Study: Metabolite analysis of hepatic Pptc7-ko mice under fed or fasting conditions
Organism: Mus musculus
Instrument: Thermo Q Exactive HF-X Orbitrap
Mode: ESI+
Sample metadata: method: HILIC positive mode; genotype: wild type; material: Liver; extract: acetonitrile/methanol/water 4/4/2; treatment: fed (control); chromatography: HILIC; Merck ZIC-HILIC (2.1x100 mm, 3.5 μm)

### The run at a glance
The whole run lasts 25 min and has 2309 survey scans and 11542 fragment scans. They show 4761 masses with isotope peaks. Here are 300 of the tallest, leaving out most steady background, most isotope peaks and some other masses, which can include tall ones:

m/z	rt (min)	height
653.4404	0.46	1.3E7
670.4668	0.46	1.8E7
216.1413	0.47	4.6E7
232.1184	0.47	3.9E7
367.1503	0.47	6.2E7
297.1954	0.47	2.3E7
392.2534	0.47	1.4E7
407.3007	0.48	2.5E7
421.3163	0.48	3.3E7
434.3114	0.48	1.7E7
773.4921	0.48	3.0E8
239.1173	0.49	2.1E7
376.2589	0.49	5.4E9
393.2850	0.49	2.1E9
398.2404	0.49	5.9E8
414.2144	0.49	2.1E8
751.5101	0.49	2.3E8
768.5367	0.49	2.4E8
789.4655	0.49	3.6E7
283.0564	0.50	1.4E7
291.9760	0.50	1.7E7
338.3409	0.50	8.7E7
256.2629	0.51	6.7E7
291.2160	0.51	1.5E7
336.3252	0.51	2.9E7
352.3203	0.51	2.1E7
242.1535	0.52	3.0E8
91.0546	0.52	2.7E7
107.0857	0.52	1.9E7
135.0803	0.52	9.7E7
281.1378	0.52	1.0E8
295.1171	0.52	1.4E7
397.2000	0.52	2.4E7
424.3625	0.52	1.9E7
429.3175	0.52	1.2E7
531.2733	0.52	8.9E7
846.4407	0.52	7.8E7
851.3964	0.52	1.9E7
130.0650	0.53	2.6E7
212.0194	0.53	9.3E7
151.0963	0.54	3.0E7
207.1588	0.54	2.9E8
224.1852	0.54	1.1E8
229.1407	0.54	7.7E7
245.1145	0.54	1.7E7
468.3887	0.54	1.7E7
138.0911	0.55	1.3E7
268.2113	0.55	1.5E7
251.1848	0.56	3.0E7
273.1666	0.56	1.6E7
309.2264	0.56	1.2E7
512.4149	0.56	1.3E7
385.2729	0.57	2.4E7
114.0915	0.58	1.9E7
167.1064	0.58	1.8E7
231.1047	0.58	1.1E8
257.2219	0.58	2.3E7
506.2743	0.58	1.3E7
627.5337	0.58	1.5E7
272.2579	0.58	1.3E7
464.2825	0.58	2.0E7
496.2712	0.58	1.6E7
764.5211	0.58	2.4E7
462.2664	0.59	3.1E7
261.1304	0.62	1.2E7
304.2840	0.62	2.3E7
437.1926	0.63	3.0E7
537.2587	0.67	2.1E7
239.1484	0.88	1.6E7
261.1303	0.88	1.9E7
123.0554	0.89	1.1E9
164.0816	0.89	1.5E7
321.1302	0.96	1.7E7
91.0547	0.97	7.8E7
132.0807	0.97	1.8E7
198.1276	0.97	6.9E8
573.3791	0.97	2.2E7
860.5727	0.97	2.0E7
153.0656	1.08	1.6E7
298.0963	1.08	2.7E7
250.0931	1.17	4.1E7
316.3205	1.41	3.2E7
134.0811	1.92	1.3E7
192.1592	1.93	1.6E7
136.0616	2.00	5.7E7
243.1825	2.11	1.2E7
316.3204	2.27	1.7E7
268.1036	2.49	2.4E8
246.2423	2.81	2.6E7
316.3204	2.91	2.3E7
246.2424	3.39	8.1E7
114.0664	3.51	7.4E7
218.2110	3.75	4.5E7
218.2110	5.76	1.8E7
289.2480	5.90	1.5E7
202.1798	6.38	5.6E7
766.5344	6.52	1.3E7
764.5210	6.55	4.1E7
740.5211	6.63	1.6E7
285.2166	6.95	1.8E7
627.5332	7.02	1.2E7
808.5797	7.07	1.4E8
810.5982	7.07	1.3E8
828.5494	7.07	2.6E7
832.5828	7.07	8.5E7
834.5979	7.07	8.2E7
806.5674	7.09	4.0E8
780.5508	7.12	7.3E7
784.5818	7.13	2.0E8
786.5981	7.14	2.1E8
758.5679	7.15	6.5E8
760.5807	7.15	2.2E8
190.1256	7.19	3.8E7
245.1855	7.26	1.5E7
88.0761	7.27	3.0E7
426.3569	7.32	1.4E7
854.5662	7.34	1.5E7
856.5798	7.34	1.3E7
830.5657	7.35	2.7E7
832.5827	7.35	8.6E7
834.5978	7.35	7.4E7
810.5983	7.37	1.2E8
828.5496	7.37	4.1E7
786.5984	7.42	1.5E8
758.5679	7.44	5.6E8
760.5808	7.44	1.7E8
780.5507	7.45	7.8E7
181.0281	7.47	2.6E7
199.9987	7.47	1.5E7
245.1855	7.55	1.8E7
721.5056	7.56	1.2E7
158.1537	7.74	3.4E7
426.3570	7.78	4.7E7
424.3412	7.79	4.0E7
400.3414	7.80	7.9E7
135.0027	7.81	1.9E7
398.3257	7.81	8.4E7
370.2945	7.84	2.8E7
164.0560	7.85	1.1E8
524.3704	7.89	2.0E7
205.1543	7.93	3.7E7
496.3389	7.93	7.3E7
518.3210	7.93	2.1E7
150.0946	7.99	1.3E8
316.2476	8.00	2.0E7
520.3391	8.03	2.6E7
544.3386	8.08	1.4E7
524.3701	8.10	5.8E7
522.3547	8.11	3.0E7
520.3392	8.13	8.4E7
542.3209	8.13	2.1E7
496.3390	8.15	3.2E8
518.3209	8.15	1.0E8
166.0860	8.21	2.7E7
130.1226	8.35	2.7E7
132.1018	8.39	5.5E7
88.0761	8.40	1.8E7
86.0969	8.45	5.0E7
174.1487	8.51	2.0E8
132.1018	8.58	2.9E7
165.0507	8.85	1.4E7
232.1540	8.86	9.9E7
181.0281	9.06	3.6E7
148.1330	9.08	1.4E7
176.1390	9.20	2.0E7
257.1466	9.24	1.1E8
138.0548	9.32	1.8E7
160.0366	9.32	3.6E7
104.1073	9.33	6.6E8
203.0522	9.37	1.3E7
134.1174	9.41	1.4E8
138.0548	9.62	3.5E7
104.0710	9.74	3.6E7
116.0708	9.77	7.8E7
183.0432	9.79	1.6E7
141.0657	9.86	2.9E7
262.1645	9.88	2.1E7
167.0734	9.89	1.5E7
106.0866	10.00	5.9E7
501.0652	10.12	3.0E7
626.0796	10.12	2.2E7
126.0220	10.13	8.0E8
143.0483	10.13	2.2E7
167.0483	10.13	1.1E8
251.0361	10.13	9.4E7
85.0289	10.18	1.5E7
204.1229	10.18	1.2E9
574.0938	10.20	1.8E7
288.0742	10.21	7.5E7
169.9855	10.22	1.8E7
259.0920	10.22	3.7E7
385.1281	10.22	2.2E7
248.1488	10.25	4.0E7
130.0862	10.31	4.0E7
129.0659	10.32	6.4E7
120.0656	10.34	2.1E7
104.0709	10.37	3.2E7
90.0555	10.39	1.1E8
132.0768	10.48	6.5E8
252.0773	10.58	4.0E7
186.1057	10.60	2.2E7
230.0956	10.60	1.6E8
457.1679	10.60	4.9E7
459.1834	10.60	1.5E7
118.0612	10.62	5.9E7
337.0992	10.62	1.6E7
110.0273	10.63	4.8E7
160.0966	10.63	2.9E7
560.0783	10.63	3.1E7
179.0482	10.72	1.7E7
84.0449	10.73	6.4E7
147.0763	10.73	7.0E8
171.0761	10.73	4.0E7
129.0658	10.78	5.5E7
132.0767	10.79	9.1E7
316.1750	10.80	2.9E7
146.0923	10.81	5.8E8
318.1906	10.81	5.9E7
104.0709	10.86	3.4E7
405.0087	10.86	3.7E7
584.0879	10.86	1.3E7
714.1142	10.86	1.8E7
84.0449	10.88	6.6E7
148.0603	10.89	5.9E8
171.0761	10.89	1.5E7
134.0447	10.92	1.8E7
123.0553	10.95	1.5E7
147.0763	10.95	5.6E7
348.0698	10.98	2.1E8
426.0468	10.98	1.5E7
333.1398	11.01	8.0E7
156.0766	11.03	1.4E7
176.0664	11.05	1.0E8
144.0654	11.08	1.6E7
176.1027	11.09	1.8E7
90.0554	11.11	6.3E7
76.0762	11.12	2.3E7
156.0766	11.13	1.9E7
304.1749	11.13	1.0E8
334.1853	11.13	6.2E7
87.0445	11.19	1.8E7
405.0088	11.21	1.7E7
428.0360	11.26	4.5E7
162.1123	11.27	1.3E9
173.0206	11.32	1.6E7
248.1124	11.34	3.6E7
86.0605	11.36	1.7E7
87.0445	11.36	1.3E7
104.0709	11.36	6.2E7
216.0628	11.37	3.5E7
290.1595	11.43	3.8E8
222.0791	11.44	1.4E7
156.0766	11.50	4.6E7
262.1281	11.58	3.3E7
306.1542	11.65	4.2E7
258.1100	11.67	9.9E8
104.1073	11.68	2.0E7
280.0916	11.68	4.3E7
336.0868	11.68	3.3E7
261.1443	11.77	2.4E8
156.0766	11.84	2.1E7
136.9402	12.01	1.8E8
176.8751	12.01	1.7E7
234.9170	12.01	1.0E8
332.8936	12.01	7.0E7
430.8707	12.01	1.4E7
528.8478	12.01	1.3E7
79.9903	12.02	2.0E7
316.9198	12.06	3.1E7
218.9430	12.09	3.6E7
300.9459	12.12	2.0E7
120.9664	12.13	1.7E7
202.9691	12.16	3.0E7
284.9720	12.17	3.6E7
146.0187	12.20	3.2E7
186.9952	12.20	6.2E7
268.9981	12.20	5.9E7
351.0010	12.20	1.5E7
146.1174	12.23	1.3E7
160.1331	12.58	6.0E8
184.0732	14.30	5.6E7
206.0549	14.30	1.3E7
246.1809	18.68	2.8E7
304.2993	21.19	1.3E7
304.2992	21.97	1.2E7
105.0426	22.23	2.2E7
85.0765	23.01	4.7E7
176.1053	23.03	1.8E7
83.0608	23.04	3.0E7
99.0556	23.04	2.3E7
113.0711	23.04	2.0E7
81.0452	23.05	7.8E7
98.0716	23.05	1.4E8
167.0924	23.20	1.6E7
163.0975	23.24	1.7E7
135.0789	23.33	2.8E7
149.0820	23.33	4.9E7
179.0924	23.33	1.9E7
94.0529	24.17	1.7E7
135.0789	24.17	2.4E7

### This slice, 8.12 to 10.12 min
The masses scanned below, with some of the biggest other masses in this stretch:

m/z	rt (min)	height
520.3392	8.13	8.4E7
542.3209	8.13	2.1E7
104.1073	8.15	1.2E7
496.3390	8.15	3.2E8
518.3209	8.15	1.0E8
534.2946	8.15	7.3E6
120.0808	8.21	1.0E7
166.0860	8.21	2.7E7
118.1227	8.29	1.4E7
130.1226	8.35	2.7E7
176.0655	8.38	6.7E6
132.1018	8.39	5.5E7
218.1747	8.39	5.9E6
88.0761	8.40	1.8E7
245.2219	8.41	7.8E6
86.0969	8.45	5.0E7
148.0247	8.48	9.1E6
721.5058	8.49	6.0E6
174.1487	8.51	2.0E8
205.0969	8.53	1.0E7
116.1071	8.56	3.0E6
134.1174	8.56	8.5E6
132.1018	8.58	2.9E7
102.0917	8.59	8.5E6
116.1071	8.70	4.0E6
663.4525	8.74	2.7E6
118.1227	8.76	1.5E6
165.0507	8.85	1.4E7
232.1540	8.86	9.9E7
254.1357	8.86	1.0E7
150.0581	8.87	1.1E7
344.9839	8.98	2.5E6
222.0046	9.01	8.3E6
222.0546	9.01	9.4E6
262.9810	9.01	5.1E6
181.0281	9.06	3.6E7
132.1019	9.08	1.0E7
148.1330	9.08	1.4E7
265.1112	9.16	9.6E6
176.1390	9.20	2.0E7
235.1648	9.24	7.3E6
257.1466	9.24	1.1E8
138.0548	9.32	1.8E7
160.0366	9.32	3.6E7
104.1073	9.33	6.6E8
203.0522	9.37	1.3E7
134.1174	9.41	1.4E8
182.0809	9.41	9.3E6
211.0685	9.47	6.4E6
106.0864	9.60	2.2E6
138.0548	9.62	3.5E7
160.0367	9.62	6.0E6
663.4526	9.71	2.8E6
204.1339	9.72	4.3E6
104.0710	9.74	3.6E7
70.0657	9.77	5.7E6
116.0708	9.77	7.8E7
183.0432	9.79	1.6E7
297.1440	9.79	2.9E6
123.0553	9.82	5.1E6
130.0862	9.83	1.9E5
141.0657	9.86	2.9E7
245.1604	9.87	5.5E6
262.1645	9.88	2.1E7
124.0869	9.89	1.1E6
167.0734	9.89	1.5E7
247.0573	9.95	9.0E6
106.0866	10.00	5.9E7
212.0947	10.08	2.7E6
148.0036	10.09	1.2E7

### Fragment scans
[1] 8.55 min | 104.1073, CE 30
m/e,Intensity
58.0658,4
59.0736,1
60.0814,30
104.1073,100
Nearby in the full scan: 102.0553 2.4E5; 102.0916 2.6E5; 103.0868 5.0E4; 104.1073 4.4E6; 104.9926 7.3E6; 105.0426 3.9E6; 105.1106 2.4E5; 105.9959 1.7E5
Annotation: Choline, C[N+](C)(C)CCO; C5H14NO, [M]+. No standard was run. Class: Organonitrogen compounds.
Ranked candidates for C5H14NO [M]+:
  Choline, C[N+](C)(C)CCO 0.93
  other 0.07
Peaks:
  58.0658 C3H8N+ dimethyliminium
  60.0814 C3H10N+ protonated trimethylamine
  104.1073 C5H14NO+ precursor

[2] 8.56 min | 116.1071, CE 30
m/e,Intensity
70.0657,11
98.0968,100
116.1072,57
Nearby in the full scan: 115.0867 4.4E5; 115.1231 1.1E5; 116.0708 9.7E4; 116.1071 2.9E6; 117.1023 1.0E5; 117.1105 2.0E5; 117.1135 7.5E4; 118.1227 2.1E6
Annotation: The ion is C6H14NO+.
Peaks:
  70.0657 C4H8N+ (C2H6O lost)
  98.0968 C6H12N+ (H2O lost)
  116.1072 C6H14NO+ precursor

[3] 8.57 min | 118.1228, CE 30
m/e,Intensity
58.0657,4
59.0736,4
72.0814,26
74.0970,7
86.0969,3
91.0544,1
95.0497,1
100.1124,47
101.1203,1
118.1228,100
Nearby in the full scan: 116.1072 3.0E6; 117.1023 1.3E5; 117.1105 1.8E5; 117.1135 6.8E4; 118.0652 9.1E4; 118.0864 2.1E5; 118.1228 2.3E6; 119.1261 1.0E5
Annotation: N,N-Diethylethanolamine, CCN(CC)CCO; C6H15NO, [M+H]+. No standard was run. Class: Organonitrogen compounds.
Ranked candidates for C6H15NO [M+H]+:
  N,N-Diethylethanolamine, CCN(CC)CCO 0.97
  other 0.03
Peaks:
  58.0657 C3H8N+ (C3H8O lost)
  72.0814 C4H10N+ (C2H6O lost)
  74.0970 C4H12N+ (C2H4O lost)
  86.0969 C5H12N+ (CH4O lost)
  100.1124 C6H14N+ (H2O lost)
  118.1228 C6H16NO+ precursor

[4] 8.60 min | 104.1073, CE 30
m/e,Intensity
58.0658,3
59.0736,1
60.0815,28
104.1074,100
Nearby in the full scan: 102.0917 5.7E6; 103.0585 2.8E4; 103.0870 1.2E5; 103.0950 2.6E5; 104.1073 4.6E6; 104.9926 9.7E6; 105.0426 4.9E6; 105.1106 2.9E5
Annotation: Choline, C[N+](C)(C)CCO; C5H14NO, [M]+. No standard was run. Class: Organonitrogen compounds.
Ranked candidates for C5H14NO [M]+:
  Choline, C[N+](C)(C)CCO 0.93
  other 0.07
Peaks:
  58.0658 C3H8N+ dimethyliminium
  60.0815 C3H10N+ protonated trimethylamine
  104.1074 C5H14NO+ precursor

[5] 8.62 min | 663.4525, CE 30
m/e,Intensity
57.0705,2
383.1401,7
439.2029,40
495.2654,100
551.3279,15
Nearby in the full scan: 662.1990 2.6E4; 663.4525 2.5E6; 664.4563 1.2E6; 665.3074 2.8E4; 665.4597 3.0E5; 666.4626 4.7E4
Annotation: Tris(2,4-di-tert-butylphenyl)phosphate, C42H63O4P, [M+H]+, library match (level 2). SMILES CC(C)(C)c1ccc(OP(=O)(Oc2ccc(C(C)(C)C)cc2C(C)(C)C)Oc2ccc(C(C)(C)C)cc2C(C)(C)C)c(C(C)(C)C)c1. Belongs to Organic phosphoric acids and derivatives.
Peaks:
  383.1401 C22H24O4P+
  439.2029 C26H32O4P+
  495.2654 C30H40O4P+
  551.3279 C34H48O4P+

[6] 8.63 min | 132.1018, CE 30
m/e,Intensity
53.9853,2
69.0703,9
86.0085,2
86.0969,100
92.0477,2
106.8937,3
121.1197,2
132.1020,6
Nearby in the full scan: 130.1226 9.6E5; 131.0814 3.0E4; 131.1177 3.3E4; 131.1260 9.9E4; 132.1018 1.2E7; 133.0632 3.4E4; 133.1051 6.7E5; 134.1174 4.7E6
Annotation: C6H14NO2+; most likely C6H13NO2 as [M+H]+. No structure assigned. Class: Carboxylic acids and derivatives.
Ranked candidates for C6H13NO2 [M+H]+:
  Leucine, CC(C)CC(N)C(=O)O 0.33
  Isoleucine, CCC(C)C(N)C(=O)O 0.10
  Norleucine, CCCCC(N)C(=O)O 0.08
  other 0.49
Peaks:
  69.0703 C5H9+ (CH5NO2 lost)
  86.0969 C5H12N+ (CH2O2 lost)
  132.1020 C6H14NO2+ precursor

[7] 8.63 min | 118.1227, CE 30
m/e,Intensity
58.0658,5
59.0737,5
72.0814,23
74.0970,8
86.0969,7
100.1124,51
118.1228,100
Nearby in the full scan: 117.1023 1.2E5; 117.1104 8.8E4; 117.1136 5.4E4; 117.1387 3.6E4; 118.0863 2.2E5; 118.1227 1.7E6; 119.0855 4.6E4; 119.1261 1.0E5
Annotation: N,N-Diethylethanolamine, CCN(CC)CCO; C6H15NO, [M+H]+. No standard was run. Class: Organonitrogen compounds.
Ranked candidates for C6H15NO [M+H]+:
  N,N-Diethylethanolamine, CCN(CC)CCO 0.97
  other 0.03
Peaks:
  58.0658 C3H8N+ (C3H8O lost)
  72.0814 C4H10N+ (C2H6O lost)
  74.0970 C4H12N+ (C2H4O lost)
  86.0969 C5H12N+ (CH4O lost)
  100.1124 C6H14N+ (H2O lost)
  118.1228 C6H16NO+ precursor

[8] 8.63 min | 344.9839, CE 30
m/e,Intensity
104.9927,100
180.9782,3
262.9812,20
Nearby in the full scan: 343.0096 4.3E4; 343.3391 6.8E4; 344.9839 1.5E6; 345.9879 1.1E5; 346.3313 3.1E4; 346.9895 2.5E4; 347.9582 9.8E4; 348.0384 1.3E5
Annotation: C7H7N4NaO9P+ fits the precursor's mass; [M+Na]+ of C7H7N4O9P. Structure not assigned.
Peaks:
  262.9812 C5H4N4O7P+ (C2H3NaO2 lost)

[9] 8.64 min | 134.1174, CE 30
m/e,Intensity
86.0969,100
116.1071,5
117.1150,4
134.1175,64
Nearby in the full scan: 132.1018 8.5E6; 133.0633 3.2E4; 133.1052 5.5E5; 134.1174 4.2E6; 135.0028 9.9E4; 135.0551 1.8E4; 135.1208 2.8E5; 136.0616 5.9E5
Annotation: The ion is C6H16NO2+.
Peaks:
  86.0969 C5H12N+ (CH4O2 lost)
  116.1071 C6H14NO+ (H2O lost)
  134.1175 C6H16NO2+ precursor

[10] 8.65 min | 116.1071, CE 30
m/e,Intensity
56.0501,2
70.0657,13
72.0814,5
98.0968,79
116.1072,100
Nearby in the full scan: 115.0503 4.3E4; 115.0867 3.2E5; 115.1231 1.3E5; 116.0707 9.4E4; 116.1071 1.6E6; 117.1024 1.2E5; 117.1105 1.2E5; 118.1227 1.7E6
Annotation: The ion is C6H14NO+.
Peaks:
  70.0657 C4H8N+ (C2H6O lost)
  72.0814 C4H10N+ (C2H4O lost)
  98.0968 C6H12N+ (H2O lost)
  116.1072 C6H14NO+ precursor

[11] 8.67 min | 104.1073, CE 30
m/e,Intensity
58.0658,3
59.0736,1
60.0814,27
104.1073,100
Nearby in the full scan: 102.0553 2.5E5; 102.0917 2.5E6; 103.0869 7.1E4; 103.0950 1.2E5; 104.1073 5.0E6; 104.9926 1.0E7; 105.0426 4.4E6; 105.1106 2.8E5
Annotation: Choline, C[N+](C)(C)CCO; C5H14NO, [M]+. No standard was run. Class: Organonitrogen compounds.
Ranked candidates for C5H14NO [M]+:
  Choline, C[N+](C)(C)CCO 0.93
  other 0.07
Peaks:
  58.0658 C3H8N+ dimethyliminium
  60.0814 C3H10N+ protonated trimethylamine
  104.1073 C5H14NO+ precursor

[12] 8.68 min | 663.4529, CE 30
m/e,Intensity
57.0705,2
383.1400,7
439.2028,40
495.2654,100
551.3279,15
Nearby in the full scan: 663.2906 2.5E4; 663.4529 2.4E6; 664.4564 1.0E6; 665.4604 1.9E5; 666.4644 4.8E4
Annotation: Tris(2,4-di-tert-butylphenyl)phosphate, C42H63O4P, [M+H]+, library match (level 2). SMILES CC(C)(C)c1ccc(OP(=O)(Oc2ccc(C(C)(C)C)cc2C(C)(C)C)Oc2ccc(C(C)(C)C)cc2C(C)(C)C)c(C(C)(C)C)c1.
Peaks:
  383.1400 C22H24O4P+
  439.2028 C26H32O4P+
  495.2654 C30H40O4P+
  551.3279 C34H48O4P+

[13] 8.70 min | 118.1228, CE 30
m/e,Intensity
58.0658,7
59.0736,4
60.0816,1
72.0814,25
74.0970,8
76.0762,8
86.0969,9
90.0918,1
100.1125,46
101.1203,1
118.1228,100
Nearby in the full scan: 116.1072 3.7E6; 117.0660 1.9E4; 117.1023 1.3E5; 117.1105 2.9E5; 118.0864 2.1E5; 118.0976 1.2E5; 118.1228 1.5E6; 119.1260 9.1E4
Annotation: N,N-Diethylethanolamine, CCN(CC)CCO; C6H15NO, [M+H]+. No standard was run. Class: Organonitrogen compounds.
Ranked candidates for C6H15NO [M+H]+:
  N,N-Diethylethanolamine, CCN(CC)CCO 0.96
  other 0.04
Peaks:
  58.0658 C3H8N+ (C3H8O lost)
  72.0814 C4H10N+ (C2H6O lost)
  74.0970 C4H12N+ (C2H4O lost)
  76.0762 C3H10NO+ (C3H6 lost)
  86.0969 C5H12N+ (CH4O lost)
  100.1125 C6H14N+ (H2O lost)
  118.1228 C6H16NO+ precursor

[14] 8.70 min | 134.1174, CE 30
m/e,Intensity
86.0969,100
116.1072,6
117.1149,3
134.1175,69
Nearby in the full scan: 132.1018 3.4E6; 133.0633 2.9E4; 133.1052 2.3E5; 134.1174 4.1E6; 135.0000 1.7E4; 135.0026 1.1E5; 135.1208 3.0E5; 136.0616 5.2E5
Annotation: The ion is C6H16NO2+. Class: Organonitrogen compounds.
Peaks:
  86.0969 C5H12N+ (CH4O2 lost)
  116.1072 C6H14NO+ (H2O lost)
  134.1175 C6H16NO2+ precursor

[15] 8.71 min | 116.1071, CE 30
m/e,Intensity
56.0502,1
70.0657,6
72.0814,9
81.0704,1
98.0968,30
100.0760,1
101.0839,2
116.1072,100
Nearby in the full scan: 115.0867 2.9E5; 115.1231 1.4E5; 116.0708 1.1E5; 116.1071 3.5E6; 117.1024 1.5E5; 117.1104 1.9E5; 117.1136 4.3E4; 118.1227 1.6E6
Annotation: The ion is C6H14NO+.
Peaks:
  70.0657 C4H8N+ (C2H6O lost)
  72.0814 C4H10N+ (C2H4O lost)
  98.0968 C6H12N+ (H2O lost)
  116.1072 C6H14NO+ precursor

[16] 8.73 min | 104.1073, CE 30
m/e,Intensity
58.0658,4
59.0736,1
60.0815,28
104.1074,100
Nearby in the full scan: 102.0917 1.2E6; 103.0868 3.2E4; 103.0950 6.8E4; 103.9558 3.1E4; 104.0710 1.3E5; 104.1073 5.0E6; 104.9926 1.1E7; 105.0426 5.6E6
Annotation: Choline, C[N+](C)(C)CCO; C5H14NO, [M]+. No standard was run. Class: Organonitrogen compounds.
Ranked candidates for C5H14NO [M]+:
  Choline, C[N+](C)(C)CCO 0.93
  other 0.07
Peaks:
  58.0658 C3H8N+ dimethyliminium
  60.0815 C3H10N+ protonated trimethylamine
  104.1074 C5H14NO+ precursor

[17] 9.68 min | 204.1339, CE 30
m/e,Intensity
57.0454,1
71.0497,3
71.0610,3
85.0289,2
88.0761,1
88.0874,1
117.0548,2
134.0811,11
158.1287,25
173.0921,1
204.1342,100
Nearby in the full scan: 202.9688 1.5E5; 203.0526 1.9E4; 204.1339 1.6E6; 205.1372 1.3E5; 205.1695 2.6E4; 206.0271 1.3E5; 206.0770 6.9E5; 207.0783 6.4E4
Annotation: C8H18N3O3+; most likely C8H17N3O3 as [M+H]+. No structure assigned.
Ranked candidates for C8H17N3O3 [M+H]+:
  CN=C(NC)NCCCC(O)C(=O)O (in silico) 0.22
  other 0.78
Peaks:
  57.0454 C2H5N2+
  71.0497 C4H7O+
  71.0610 C3H7N2+
  85.0289 C4H5O2+
  117.0548 C5H9O3+ (C3H9N3 lost)
  134.0811 C5H12NO3+ (C3H6N2 lost)
  158.1287 C7H16N3O+ (CH2O2 lost)
  204.1342 C8H18N3O3+ precursor

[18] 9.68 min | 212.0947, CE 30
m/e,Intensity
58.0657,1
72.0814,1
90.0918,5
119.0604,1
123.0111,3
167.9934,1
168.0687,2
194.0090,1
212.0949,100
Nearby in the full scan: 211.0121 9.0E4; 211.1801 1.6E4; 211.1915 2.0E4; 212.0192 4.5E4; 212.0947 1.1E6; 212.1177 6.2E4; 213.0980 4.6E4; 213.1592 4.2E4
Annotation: The ion is C7H18NO4S+.
Peaks:
  58.0657 C3H8N+
  72.0814 C4H10N+
  90.0918 C4H12NO+
  123.0111 C3H7O3S+ (C4H11NO lost)
  168.0687 C5H14NO3S+ (C2H4O lost)
  212.0949 C7H18NO4S+ precursor

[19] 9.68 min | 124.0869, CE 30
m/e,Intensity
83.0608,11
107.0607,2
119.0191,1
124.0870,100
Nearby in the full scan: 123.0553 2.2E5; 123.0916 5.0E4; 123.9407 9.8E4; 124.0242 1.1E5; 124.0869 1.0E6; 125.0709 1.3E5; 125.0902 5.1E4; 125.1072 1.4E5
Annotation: The ion is C6H10N3+.
Peaks:
  83.0608 C4H7N2+ (C2H3N lost)
  107.0607 C6H7N2+ (NH3 lost)
  124.0870 C6H10N3+ precursor

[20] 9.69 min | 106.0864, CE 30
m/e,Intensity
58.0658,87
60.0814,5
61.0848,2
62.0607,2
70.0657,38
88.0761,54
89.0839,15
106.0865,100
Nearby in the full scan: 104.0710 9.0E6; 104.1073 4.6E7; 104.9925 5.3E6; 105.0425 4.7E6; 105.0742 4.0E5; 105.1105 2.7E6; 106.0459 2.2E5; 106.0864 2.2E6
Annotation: C4H12NO2+; most likely C4H11NO2 as [M+H]+. No structure assigned.
Ranked candidates for C4H11NO2 [M+H]+:
  Diethanolamine, OCCNCCO 0.39
  other 0.61
Peaks:
  58.0658 C3H8N+ (CH4O2 lost)
  60.0814 C3H10N+ (CH2O2 lost)
  70.0657 C4H8N+ (2 H2O lost)
  88.0761 C4H10NO+ (H2O lost)
  106.0865 C4H12NO2+ precursor

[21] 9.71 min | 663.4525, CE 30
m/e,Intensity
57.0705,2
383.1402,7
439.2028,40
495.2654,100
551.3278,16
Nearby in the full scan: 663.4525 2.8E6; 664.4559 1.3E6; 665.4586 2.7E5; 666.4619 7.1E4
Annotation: [M+H]+, C42H63O4P, C(C)(C)(C)c1ccc(OP(=O)(Oc2ccc(C(C)(C)C)cc2C(C)(C)C)Oc2ccc(C(C)(C)C)cc2C(C)(C)C)c(C(C)(C)C)c1, Tris(2,4-di-tert-butylphenyl)phosphate [level 2] Regioisomers cannot be ruled out by MS2. (Organic phosphoric acids and derivatives).
Peaks:
  383.1402 C22H24O4P+
  439.2028 C26H32O4P+
  495.2654 C30H40O4P+
  551.3278 C34H48O4P+

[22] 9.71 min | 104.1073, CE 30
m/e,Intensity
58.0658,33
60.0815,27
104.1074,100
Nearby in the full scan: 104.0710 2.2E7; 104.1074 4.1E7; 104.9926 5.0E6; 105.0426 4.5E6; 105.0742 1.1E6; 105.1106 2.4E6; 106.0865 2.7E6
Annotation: Choline, C[N+](C)(C)CCO; C5H14NO, [M]+. No standard was run. Class: Organonitrogen compounds.
Ranked candidates for C5H14NO [M]+:
  Choline, C[N+](C)(C)CCO 0.93
  other 0.07
Peaks:
  58.0658 C3H8N+ dimethyliminium
  60.0815 C3H10N+ protonated trimethylamine
  104.1074 C5H14NO+ precursor

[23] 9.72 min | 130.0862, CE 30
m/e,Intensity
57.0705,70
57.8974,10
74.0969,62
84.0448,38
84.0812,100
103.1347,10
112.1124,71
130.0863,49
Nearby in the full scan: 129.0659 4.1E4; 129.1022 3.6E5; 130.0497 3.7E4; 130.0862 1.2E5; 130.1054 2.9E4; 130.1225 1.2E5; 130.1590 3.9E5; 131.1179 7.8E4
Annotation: The ion is C6H12NO2+. May be an in-source fragment.
Peaks:
  57.0705 C4H9+ (C2H3NO2 lost)
  74.0969 C4H12N+ (C2O2 lost)
  84.0448 C4H6NO+ (C2H6O lost)
  84.0812 C5H10N+ (CH2O2 lost)
  130.0863 C6H12NO2+ precursor

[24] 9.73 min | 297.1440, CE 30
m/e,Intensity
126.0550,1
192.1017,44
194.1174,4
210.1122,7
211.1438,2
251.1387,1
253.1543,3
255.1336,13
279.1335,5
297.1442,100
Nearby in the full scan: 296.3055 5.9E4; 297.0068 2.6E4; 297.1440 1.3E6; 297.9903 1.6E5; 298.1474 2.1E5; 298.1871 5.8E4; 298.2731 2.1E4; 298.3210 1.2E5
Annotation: C14H21N2O5+; most likely C14H20N2O5 as [M+H]+. No structure assigned. Class: Carboxylic acids and derivatives.
Ranked candidates for C14H20N2O5 [M+H]+:
  CC(=O)NC(CCCCn1cc(O)c(=O)cc1C)C(=O)O (in silico) 0.10
  CC(=O)NC(CCCCn1ccc(=O)c(O)c1C)C(=O)O (in silico) 0.05
  CC(=O)NC(CCCCNCC(=O)c1ccco1)C(=O)O (in silico) 0.03
  other 0.82
Peaks:
  192.1017 C11H14NO2+
  194.1174 C11H16NO2+
  210.1122 C11H16NO3+ (C3H5NO2 lost)
  253.1543 C13H21N2O3+ (CO2 lost)
  255.1336 C12H19N2O4+ (C2H2O lost)
  279.1335 C14H19N2O4+ (H2O lost)
  297.1442 C14H21N2O5+ precursor

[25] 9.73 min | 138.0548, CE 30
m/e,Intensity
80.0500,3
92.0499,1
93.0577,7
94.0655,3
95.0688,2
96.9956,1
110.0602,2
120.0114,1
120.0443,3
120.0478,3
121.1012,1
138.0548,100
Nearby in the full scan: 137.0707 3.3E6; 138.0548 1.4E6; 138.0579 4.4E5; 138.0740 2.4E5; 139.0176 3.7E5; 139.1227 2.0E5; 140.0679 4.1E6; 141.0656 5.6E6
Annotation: The ion is C7H8NO2+. Class: Pyridines and derivatives.
Peaks:
  80.0500 C5H6N+ (C2H2O2 lost)
  92.0499 C6H6N+ (CH2O2 lost)
  93.0577 C6H7N+•
  94.0655 C6H8N+ (CO2 lost)
  110.0602 C6H8NO+ (CO lost)
  120.0443 C7H6NO+ (H2O lost)
  138.0548 C7H8NO2+ precursor

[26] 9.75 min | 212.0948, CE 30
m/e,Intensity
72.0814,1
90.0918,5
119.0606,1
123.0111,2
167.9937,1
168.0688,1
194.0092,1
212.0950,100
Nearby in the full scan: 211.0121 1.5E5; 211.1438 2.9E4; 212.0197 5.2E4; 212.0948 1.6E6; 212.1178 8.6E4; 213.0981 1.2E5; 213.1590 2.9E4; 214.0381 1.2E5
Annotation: The ion is C7H18NO4S+. Class: Organic sulfonic acids and derivatives.
Peaks:
  72.0814 C4H10N+
  90.0918 C4H12NO+
  123.0111 C3H7O3S+ (C4H11NO lost)
  168.0688 C5H14NO3S+ (C2H4O lost)
  212.0950 C7H18NO4S+ precursor

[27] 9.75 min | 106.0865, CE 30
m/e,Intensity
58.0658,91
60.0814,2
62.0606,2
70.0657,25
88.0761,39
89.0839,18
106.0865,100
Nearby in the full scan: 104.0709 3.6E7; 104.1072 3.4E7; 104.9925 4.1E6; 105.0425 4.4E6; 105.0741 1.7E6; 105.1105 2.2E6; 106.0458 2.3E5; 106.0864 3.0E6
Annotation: C4H12NO2+; most likely C4H11NO2 as [M+H]+. No structure assigned.
Ranked candidates for C4H11NO2 [M+H]+:
  Diethanolamine, OCCNCCO 0.39
  other 0.61
Peaks:
  58.0658 C3H8N+ (CH4O2 lost)
  70.0657 C4H8N+ (2 H2O lost)
  88.0761 C4H10NO+ (H2O lost)
  106.0865 C4H12NO2+ precursor

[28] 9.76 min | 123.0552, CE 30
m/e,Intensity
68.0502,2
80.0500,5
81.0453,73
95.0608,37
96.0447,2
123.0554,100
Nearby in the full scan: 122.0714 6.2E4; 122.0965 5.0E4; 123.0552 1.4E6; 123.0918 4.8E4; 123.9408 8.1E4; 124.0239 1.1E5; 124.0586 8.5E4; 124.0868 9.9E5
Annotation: The ion is C6H7N2O+. Class: Azoles.
Peaks:
  80.0500 C5H6N+ (HNCO lost)
  81.0453 C4H5N2+ (C2H2O lost)
  95.0608 C5H7N2+ (CO lost)
  123.0554 C6H7N2O+ precursor

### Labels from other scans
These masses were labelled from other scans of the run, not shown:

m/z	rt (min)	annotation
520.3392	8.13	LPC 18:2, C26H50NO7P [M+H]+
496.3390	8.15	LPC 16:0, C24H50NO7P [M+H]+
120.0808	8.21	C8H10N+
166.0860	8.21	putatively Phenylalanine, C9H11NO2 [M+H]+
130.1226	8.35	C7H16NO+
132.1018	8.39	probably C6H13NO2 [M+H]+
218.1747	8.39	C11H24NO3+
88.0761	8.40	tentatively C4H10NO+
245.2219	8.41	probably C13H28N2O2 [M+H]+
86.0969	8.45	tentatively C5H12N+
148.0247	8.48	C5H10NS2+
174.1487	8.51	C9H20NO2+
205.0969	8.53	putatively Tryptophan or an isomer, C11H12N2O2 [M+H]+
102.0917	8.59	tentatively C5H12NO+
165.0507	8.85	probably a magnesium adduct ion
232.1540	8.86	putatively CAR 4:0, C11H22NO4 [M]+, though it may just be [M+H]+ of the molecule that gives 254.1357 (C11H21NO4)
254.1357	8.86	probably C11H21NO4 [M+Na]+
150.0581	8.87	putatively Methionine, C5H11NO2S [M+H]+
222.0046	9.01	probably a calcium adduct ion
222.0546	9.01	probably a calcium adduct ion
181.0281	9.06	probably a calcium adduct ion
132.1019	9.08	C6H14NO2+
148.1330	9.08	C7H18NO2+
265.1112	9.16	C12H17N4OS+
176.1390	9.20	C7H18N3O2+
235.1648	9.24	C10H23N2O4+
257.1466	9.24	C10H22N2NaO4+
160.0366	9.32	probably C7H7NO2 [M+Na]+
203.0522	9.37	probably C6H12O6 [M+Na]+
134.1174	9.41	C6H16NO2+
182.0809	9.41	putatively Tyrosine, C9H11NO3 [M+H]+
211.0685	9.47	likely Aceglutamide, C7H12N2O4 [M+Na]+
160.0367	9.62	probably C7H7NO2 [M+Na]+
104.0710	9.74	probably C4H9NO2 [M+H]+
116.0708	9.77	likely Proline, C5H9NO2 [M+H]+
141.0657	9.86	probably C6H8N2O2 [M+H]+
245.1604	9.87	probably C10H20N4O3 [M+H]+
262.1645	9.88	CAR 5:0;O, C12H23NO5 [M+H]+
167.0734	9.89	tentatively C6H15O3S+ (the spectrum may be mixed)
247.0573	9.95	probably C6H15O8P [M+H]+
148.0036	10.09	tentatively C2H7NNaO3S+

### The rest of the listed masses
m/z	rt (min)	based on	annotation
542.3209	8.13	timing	probably [M+Na]+ of the molecule that gives 520.3392 (LPC 18:2)
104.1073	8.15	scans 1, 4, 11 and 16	Choline, C5H14NO [M]+
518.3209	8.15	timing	probably [M+Na]+ of the molecule that gives 496.3390 (LPC 16:0)
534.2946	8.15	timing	probably [M+K]+ of the molecule that gives 496.3390 (LPC 16:0)
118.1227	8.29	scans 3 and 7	N,N-Diethylethanolamine, C6H15NO [M+H]+, usually a lab contaminant
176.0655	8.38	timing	probably [M+2Na-H]+ of the molecule that gives 132.1018 (C6H13NO2)
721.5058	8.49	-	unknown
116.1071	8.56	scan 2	C6H14NO+
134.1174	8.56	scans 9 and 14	C6H16NO2+
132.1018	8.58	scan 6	probably C6H13NO2 [M+H]+
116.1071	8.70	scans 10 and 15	C6H14NO+
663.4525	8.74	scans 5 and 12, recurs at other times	putatively Tris(2,4-di-tert-butylphenyl)phosphate, C42H63O4P [M+H]+, usually a lab contaminant (perhaps background, or a peak's tail)
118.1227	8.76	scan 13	N,N-Diethylethanolamine, C6H15NO [M+H]+, usually a lab contaminant
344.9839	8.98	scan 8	probably C7H7N4O9P [M+Na]+
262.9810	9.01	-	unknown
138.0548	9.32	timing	probably [M+H]+ of the molecule that gives 160.0366 (C7H7NO2)
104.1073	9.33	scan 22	Choline, C5H14NO [M]+
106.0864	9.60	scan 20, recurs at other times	probably C4H11NO2 [M+H]+ (perhaps background, or a peak's tail)
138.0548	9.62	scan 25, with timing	probably [M+H]+ of the molecule that gives 160.0367 (C7H7NO2)
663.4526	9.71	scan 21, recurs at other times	putatively Tris(2,4-di-tert-butylphenyl)phosphate, C42H63O4P [M+H]+, usually a lab contaminant (perhaps background, or a peak's tail)
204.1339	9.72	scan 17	probably C8H17N3O3 [M+H]+
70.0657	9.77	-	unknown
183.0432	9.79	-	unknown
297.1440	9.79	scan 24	probably C14H20N2O5 [M+H]+
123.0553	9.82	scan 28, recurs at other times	C6H7N2O+ (perhaps background, or a peak's tail)
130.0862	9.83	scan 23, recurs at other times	C6H12NO2+ (perhaps background, or a peak's tail)
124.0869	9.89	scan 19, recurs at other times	C6H10N3+ (perhaps background, or a peak's tail)
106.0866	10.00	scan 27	probably C4H11NO2 [M+H]+
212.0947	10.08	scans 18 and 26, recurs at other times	C7H18NO4S+ (perhaps background, or a peak's tail)

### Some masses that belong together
- At 8.13 min, 2 masses probably come from one molecule, LPC 18:2 (C26H50NO7P): 520.3392 [M+H]+ and 542.3209 [M+Na]+.
- At 8.15 min, 3 masses probably come from one molecule, LPC 16:0 (C24H50NO7P): 496.3390 [M+H]+, 518.3209 [M+Na]+ and 534.2946 [M+K]+.
- At 8.39 min, 2 masses probably come from one molecule, C6H13NO2: 132.1018 [M+H]+ and 176.0655 [M+2Na-H]+.
- At 9.32 min, 2 masses probably come from one molecule, C7H7NO2: 160.0366 [M+Na]+ and 138.0548 [M+H]+.
- At 9.62 min, 2 masses probably come from one molecule, C7H7NO2: 160.0367 [M+Na]+ and 138.0548 [M+H]+.